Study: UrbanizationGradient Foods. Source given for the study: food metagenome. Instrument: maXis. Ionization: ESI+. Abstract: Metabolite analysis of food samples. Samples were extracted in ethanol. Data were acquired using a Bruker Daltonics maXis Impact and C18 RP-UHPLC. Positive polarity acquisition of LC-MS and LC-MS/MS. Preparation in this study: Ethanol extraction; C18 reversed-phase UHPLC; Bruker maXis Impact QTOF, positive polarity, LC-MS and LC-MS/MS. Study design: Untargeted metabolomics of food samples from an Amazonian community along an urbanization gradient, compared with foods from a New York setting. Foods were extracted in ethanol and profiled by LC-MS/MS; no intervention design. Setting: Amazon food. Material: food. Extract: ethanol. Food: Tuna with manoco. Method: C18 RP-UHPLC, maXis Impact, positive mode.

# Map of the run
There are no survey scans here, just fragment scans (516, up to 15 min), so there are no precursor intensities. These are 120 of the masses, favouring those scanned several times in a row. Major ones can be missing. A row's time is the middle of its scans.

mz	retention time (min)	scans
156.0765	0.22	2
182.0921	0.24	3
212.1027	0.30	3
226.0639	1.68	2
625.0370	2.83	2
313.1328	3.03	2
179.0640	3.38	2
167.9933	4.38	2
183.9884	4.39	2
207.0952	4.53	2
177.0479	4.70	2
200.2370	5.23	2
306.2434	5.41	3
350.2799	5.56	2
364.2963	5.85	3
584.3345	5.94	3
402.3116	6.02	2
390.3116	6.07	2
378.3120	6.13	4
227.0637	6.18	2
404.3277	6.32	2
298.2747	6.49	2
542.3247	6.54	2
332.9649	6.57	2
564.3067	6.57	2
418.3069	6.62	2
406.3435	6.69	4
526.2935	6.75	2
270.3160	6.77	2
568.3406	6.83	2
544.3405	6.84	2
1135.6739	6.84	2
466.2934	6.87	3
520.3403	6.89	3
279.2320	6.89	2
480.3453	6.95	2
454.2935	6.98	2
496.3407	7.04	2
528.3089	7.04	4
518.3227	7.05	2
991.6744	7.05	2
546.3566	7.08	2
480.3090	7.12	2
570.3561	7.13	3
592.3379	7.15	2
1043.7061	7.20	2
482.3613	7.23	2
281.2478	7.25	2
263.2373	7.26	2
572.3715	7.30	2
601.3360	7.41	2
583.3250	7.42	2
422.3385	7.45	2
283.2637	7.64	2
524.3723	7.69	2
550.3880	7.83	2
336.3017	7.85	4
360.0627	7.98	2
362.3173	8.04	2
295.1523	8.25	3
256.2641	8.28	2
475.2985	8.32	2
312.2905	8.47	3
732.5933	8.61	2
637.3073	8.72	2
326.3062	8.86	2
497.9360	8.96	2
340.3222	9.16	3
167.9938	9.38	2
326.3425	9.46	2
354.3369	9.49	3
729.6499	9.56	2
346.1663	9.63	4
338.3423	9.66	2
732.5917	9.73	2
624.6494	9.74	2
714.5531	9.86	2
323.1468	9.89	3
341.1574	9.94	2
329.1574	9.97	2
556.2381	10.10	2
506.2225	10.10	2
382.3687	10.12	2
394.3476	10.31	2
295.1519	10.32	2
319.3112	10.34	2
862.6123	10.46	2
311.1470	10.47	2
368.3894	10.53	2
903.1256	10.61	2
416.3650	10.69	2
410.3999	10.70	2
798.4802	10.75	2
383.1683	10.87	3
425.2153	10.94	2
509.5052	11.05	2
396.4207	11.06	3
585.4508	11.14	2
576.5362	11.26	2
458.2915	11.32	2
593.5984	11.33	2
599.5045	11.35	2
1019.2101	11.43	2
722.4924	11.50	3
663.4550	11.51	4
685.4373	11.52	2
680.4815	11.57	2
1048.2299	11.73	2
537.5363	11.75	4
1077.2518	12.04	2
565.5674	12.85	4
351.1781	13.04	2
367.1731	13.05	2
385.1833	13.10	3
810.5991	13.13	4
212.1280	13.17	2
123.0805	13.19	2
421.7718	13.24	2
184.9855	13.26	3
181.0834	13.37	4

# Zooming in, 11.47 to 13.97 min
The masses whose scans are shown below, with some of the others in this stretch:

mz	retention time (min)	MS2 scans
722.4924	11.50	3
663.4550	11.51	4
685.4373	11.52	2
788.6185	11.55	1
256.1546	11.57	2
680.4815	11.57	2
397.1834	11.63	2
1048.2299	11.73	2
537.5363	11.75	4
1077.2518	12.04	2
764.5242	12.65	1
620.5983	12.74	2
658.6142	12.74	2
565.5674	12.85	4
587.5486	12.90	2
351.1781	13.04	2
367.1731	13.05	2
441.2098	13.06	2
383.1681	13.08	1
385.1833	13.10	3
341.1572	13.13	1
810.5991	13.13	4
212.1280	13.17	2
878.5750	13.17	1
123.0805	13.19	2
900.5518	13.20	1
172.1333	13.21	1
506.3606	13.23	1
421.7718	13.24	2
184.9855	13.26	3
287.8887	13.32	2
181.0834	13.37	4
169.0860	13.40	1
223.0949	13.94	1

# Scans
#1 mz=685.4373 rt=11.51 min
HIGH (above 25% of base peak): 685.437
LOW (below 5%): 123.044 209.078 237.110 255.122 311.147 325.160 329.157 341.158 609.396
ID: Ion formula probably C42H63NaO4P+. Another ion of the same compound would help confirm this.

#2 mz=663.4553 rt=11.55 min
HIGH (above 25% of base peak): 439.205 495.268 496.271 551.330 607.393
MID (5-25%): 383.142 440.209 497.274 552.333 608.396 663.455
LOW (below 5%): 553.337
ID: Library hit: Tris(2,4-di-tert-butylphenyl)phosphate; C42H63O4P; [M+H]+; CC(C)(C)c1ccc(OP(=O)(Oc2ccc(C(C)(C)C)cc2C(C)(C)C)Oc2ccc(C(C)(C)C)cc2C(C)(C)C)c(C(C)(C)C)c1. A positional isomer or stereoisomer could give the same spectrum.
Annotated peaks:
- m/z 383.142 C22H24O4P+
- m/z 439.205 C26H32O4P+
- m/z 495.268 C30H40O4P+
- m/z 551.330 C34H48O4P+
- m/z 607.393 C38H56O4P+
- m/z 663.455 C42H64O4P+ precursor

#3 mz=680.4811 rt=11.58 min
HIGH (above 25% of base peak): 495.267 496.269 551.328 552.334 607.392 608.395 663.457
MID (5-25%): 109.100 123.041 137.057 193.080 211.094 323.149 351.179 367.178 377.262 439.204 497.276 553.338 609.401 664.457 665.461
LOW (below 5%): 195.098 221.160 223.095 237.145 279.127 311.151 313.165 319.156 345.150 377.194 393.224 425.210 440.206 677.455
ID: Elutes with scan 2, and together they fit one molecule, C42H63O4P, as [M+H]+ there and [M+NH4]+ here. [M+NH4]+ of C42H63O4P, probably Tris(2,4-di-tert-butylphenyl)phosphate, CC(C)(C)c1ccc(OP(=O)(Oc2ccc(C(C)(C)C)cc2C(C)(C)C)Oc2ccc(C(C)(C)C)cc2C(C)(C)C)c(C(C)(C)C)c1. (p = 0.78). Likely class: Organic phosphoric acids and derivatives.
Structure candidates for C42H63O4P [M+NH4]+, most likely first:
- Tris(2,4-di-tert-butylphenyl)phosphate, CC(C)(C)c1ccc(OP(=O)(Oc2ccc(C(C)(C)C)cc2C(C)(C)C)Oc2ccc(C(C)(C)C)cc2C(C)(C)C)c(C(C)(C)C)c1 (78%)
- not listed (22%)
Annotated peaks:
- m/z 109.100 C8H13+
- m/z 439.204 C26H32O4P+
- m/z 495.267 C30H40O4P+
- m/z 551.328 C34H48O4P+
- m/z 607.392 C38H56O4P+
- m/z 663.457 C42H64O4P+

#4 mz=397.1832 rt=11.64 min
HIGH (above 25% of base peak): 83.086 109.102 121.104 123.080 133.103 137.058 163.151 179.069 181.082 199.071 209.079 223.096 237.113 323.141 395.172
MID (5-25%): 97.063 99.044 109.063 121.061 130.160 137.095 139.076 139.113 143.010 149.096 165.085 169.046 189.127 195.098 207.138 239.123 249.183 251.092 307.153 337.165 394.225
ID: Small ions: 149.096 C10H13O+, 139.076 C8H11O2+, 130.160 C8H20N+, 109.102 C8H13+, 83.086 C6H11+. No confident formula. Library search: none.

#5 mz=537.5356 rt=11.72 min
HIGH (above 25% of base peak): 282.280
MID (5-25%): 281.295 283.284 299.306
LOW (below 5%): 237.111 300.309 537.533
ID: [M+H]+ of C34H68N2O2; a weak lead is N-[2-(hexadecanoylamino)ethyl]hexadecanamide, CCCCCCCCCCCCCCCC(=O)NCCNC(=O)CCCCCCCCCCCCCCC or something close to it. (p = 0.67).
Annotated peaks:
- m/z 281.295 C18H37N2+
- m/z 282.280 C18H36NO+
- m/z 299.306 C18H39N2O+
- m/z 537.533 C34H69N2O2+ precursor

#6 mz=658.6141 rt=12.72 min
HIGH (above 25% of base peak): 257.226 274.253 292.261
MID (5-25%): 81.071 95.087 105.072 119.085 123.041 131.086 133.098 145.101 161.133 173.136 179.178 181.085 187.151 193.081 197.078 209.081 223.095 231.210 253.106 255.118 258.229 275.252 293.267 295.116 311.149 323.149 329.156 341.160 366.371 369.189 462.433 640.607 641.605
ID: C43H80NO3+; most likely C43H79NO3 as [M+H]+. No structure assigned. This scan alone may not settle the call. (p = 0.79).
Annotated peaks:
- m/z 81.071 C6H9+
- m/z 95.087 C7H11+
- m/z 119.085 C9H11+
- m/z 131.086 C10H11+
- m/z 145.101 C11H13+
- m/z 161.133 C12H17+
- m/z 231.210 C17H27+
- m/z 257.226 C19H29+
- m/z 274.253 C19H32N+
- m/z 462.433 C30H56NO2+

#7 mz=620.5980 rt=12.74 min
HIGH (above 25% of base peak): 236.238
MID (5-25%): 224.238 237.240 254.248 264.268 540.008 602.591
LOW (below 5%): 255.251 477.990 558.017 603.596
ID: Tentatively the lipid Cer 40:2;O2 (C40H77NO3, [M+H]+). (p = 0.53).
Annotated peaks:
- m/z 224.238 C15H30N+
- m/z 236.238 C16H30N+
- m/z 254.248 C16H32NO+
- m/z 264.268 C18H34N+

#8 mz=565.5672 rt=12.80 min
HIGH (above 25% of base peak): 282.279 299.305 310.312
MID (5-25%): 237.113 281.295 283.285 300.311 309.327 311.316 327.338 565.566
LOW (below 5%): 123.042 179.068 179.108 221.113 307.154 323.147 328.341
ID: Ion formula probably C36H73N2O2+. The call may need more than this one scan. (p = 0.82).
Structure candidates for C36H72N2O2 [M+H]+, most likely first:
- N-[2-(hexadecanoylamino)ethyl]octadecanamide, CCCCCCCCCCCCCCCCCC(=O)NCCNC(=O)CCCCCCCCCCCCCCC (11%)
- CCCCCCCCCCCCCCCC(=O)NCCN(CC)C(=O)CCCCCCCCCCCCCCC (in silico) (5%)
- not listed (84%)
Annotated peaks:
- m/z 281.295 C18H37N2+
- m/z 282.279 C18H36NO+
- m/z 299.305 C18H39N2O+
- m/z 309.327 C20H41N2+
- m/z 327.338 C20H43N2O+
- m/z 565.566 C36H73N2O2+ precursor

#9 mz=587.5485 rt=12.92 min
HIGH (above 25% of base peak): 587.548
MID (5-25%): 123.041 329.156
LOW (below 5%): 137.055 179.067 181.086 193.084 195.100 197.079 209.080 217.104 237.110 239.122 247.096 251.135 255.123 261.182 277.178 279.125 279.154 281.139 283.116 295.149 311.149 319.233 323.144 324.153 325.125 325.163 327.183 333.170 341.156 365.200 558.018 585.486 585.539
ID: Ion formula C36H72N2NaO2+; adduct and structure open. Another ion of the same compound would help confirm this.

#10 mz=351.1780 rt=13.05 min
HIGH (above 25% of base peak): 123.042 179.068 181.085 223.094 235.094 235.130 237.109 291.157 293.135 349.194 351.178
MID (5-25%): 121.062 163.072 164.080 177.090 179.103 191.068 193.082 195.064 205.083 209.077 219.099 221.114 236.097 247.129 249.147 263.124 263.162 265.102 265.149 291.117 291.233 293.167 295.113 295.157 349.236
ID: C17H28NaO6+; most likely C17H28O6 as [M+Na]+. No structure assigned. (p = 0.80).
Annotated peaks:
- m/z 121.062 C6H10NaO+
- m/z 179.068 C8H12NaO3+
- m/z 181.085 C8H14NaO3+
- m/z 191.068 C9H12NaO3+
- m/z 205.083 C10H14NaO3+
- m/z 219.099 C11H16NaO3+
- m/z 221.114 C11H18NaO3+
- m/z 223.094 C10H16NaO4+
- m/z 235.094 C11H16NaO4+
- m/z 235.130 C12H20NaO3+
- m/z 237.109 C11H18NaO4+
- m/z 249.147 C13H22NaO3+
- m/z 263.162 C14H24NaO3+
- m/z 291.157 C15H24NaO4+
- m/z 293.135 C14H22NaO5+
- m/z 351.178 C17H28NaO6+ precursor

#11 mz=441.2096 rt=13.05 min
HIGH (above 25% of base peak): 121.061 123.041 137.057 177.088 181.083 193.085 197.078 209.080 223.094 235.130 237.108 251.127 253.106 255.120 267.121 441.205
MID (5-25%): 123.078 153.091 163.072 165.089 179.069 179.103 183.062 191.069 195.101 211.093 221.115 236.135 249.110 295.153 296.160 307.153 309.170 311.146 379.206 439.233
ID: Mass differences fit C6H10O4 to 295.153. No confident formula. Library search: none.

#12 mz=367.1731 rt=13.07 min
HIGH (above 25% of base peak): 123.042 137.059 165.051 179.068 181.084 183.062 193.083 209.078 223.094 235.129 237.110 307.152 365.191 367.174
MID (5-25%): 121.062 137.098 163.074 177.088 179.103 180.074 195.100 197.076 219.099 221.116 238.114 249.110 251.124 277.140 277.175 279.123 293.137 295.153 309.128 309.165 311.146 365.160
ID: Ion formula probably C17H28NaO7+. The call may need more than this one scan. (p = 0.69).
Annotated peaks:
- m/z 121.062 C6H10NaO+
- m/z 137.059 C8H9O2+
- m/z 165.051 C7H10NaO3+
- m/z 179.068 C8H12NaO3+
- m/z 181.084 C8H14NaO3+
- m/z 183.062 C7H12NaO4+
- m/z 193.083 C9H14NaO3+
- m/z 195.100 C9H16NaO3+
- m/z 209.078 C9H14NaO4+
- m/z 219.099 C11H16NaO3+
- m/z 223.094 C10H16NaO4+
- m/z 237.110 C11H18NaO4+
- m/z 249.110 C12H18NaO4+
- m/z 251.124 C12H20NaO4+
- m/z 277.140 C14H22NaO4+
- m/z 279.123 C15H19O5+
- m/z 293.137 C14H22NaO5+
- m/z 307.152 C15H24NaO5+
- m/z 311.146 C14H24NaO6+
- m/z 367.174 C17H28NaO7+ precursor

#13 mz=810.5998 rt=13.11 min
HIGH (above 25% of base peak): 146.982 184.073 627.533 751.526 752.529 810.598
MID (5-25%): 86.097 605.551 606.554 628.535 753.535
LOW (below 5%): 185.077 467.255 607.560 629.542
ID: Ion formula C44H86NNaO8P+; adduct and structure open. (p = 0.95). Likely class: Glycerophospholipids.
Annotated peaks:
- m/z 86.097 C5H12N+
- m/z 146.982 C2H5NaO4P+
- m/z 751.526 C41H77NaO8P+

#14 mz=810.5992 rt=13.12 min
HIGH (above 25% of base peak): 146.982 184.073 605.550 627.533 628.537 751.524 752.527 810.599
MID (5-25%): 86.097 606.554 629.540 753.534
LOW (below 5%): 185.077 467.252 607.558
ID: Ion formula C44H86NNaO8P+; adduct and structure open. (p = 0.95). Likely class: Glycerophospholipids.
Annotated peaks:
- m/z 86.097 C5H12N+
- m/z 146.982 C2H5NaO4P+
- m/z 467.252 C23H41NaO6P+
- m/z 751.524 C41H77NaO8P+
- m/z 810.599 C44H86NNaO8P+ precursor

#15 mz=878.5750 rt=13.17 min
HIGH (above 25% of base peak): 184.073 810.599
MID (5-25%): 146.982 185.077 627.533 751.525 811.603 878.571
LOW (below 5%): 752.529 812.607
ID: [M+H]+ of C45H84NO13P; a weak lead is CCCCCC=CCC=CCCCCCCCC(=O)OC(COC(=O)CCCCCCCCCCCCCCC)COP(=O)(O)OCCNCC1(O)OCC(O)C(O)C1O or something close to it. This scan alone may not settle the call. (p = 0.54).
Annotated peaks:
- m/z 184.073 C5H15NO4P+
- m/z 627.533 C41H71O4+
- m/z 751.525 C43H76O8P+
- m/z 878.571 C45H85NO13P+ precursor

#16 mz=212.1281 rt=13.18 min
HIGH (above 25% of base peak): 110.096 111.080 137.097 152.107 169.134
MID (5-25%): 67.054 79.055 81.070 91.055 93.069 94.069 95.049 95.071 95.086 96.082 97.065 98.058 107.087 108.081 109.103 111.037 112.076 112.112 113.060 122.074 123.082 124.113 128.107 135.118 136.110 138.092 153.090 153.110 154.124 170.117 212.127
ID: Ion formula C11H18NO3+; adduct and structure open. (p = 0.98).
Annotated peaks:
- m/z 67.054 C5H7+
- m/z 79.055 C6H7+
- m/z 81.070 C6H9+
- m/z 91.055 C7H7+
- m/z 95.049 C6H7O+
- m/z 95.086 C7H11+
- m/z 96.082 C6H10N+
- m/z 97.065 C6H9O+
- m/z 108.081 C7H10N+
- m/z 110.096 C7H12N+
- m/z 111.080 C7H11O+
- m/z 112.076 C6H10NO+
- m/z 112.112 C7H14N+
- m/z 113.060 C6H9O2+
- m/z 128.107 C7H14NO+
- m/z 135.118 C10H15+
- m/z 137.097 C9H13O+
- m/z 138.092 C8H12NO+
- m/z 152.107 C9H14NO+
- m/z 153.090 C9H13O2+
- m/z 154.124 C9H16NO+
- m/z 170.117 C9H16NO2+
- m/z 212.127 C11H18NO3+ precursor

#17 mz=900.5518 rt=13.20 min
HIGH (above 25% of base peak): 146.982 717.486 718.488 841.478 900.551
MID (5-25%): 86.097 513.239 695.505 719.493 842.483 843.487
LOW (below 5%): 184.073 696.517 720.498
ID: Probably PC 44:12, C52H80NO8P, as [M+Na]+. (p = 0.85).
Annotated peaks:
- m/z 86.097 C5H12N+
- m/z 146.982 C2H5NaO4P+
- m/z 841.478 C49H71NaO8P+
- m/z 900.551 C52H80NNaO8P+ precursor

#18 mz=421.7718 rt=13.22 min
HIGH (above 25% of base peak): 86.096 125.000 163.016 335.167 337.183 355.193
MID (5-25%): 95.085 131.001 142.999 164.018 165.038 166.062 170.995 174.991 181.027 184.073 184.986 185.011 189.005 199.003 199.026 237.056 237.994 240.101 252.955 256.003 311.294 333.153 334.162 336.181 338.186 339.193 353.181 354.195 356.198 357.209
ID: Small ions: 95.085 C7H11+, 86.096 C5H12N+. No confident formula. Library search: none.

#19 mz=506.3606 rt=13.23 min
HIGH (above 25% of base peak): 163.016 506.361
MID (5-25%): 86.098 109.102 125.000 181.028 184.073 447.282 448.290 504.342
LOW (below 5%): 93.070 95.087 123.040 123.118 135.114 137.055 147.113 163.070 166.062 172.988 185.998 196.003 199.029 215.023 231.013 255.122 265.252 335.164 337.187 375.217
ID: Ion formula C26H53NO6P+; adduct and structure open.

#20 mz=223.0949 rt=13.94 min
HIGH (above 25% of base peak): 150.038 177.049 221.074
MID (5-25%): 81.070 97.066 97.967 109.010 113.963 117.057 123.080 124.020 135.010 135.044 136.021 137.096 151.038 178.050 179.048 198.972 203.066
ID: Small ions: 137.096 C9H13O+, 123.080 C8H11O+, 97.066 C6H9O+, 81.070 C6H9+. No confident formula. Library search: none.

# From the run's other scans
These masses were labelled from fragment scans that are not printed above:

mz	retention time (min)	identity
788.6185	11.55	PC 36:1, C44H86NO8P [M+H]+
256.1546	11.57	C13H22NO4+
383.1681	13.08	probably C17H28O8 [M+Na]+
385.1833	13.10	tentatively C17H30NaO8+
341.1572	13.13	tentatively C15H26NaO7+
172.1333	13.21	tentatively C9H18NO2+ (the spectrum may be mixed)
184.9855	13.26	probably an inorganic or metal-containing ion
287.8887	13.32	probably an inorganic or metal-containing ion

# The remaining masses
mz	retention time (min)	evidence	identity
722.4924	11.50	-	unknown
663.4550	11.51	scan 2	putatively Tris(2,4-di-tert-butylphenyl)phosphate, C42H63O4P [M+H]+, usually a lab contaminant
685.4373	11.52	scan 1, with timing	probably [M+Na]+ of the molecule that gives 663.4550 (putatively Tris(2,4-di-tert-butylphenyl)phosphate), usually a lab contaminant
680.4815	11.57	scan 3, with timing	probably [M+NH4]+ of the molecule that gives 663.4550 (putatively Tris(2,4-di-tert-butylphenyl)phosphate), usually a lab contaminant
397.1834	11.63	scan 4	unknown
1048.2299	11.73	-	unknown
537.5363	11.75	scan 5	tentatively N-[2-(hexadecanoylamino)ethyl]hexadecanamide or an isomer, C34H68N2O2 [M+H]+, usually a lab contaminant
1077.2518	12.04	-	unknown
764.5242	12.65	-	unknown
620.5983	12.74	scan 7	tentatively Cer 40:2;O2, C40H77NO3 [M+H]+
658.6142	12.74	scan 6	probably C43H79NO3 [M+H]+
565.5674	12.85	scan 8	tentatively C36H73N2O2+
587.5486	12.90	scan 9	probably C36H72N2NaO2+
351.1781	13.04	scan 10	probably C17H28O6 [M+Na]+
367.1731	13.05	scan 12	tentatively C17H28NaO7+
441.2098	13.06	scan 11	unknown
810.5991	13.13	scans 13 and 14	C44H86NNaO8P+
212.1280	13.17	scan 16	C11H18NO3+
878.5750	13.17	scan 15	tentatively CCCCCC=CCC=CCCCCCCCC(=O)OC(COC(=O)CCCCCCCCCCCCCCC)COP(=O)(O)OCCNCC1(O)OCC(O)C(O)C1O or an isomer, C45H84NO13P [M+H]+
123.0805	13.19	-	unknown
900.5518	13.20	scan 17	likely PC 44:12, C52H80NO8P [M+Na]+
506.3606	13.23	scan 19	probably C26H53NO6P+
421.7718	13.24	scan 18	unknown
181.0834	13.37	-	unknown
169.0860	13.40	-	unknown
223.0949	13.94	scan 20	unknown

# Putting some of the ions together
- At 11.51 min, 3 masses probably come from one molecule, putatively Tris(2,4-di-tert-butylphenyl)phosphate (C42H63O4P), usually a lab contaminant: 663.4550 [M+H]+, 685.4373 [M+Na]+ and 680.4815 [M+NH4]+.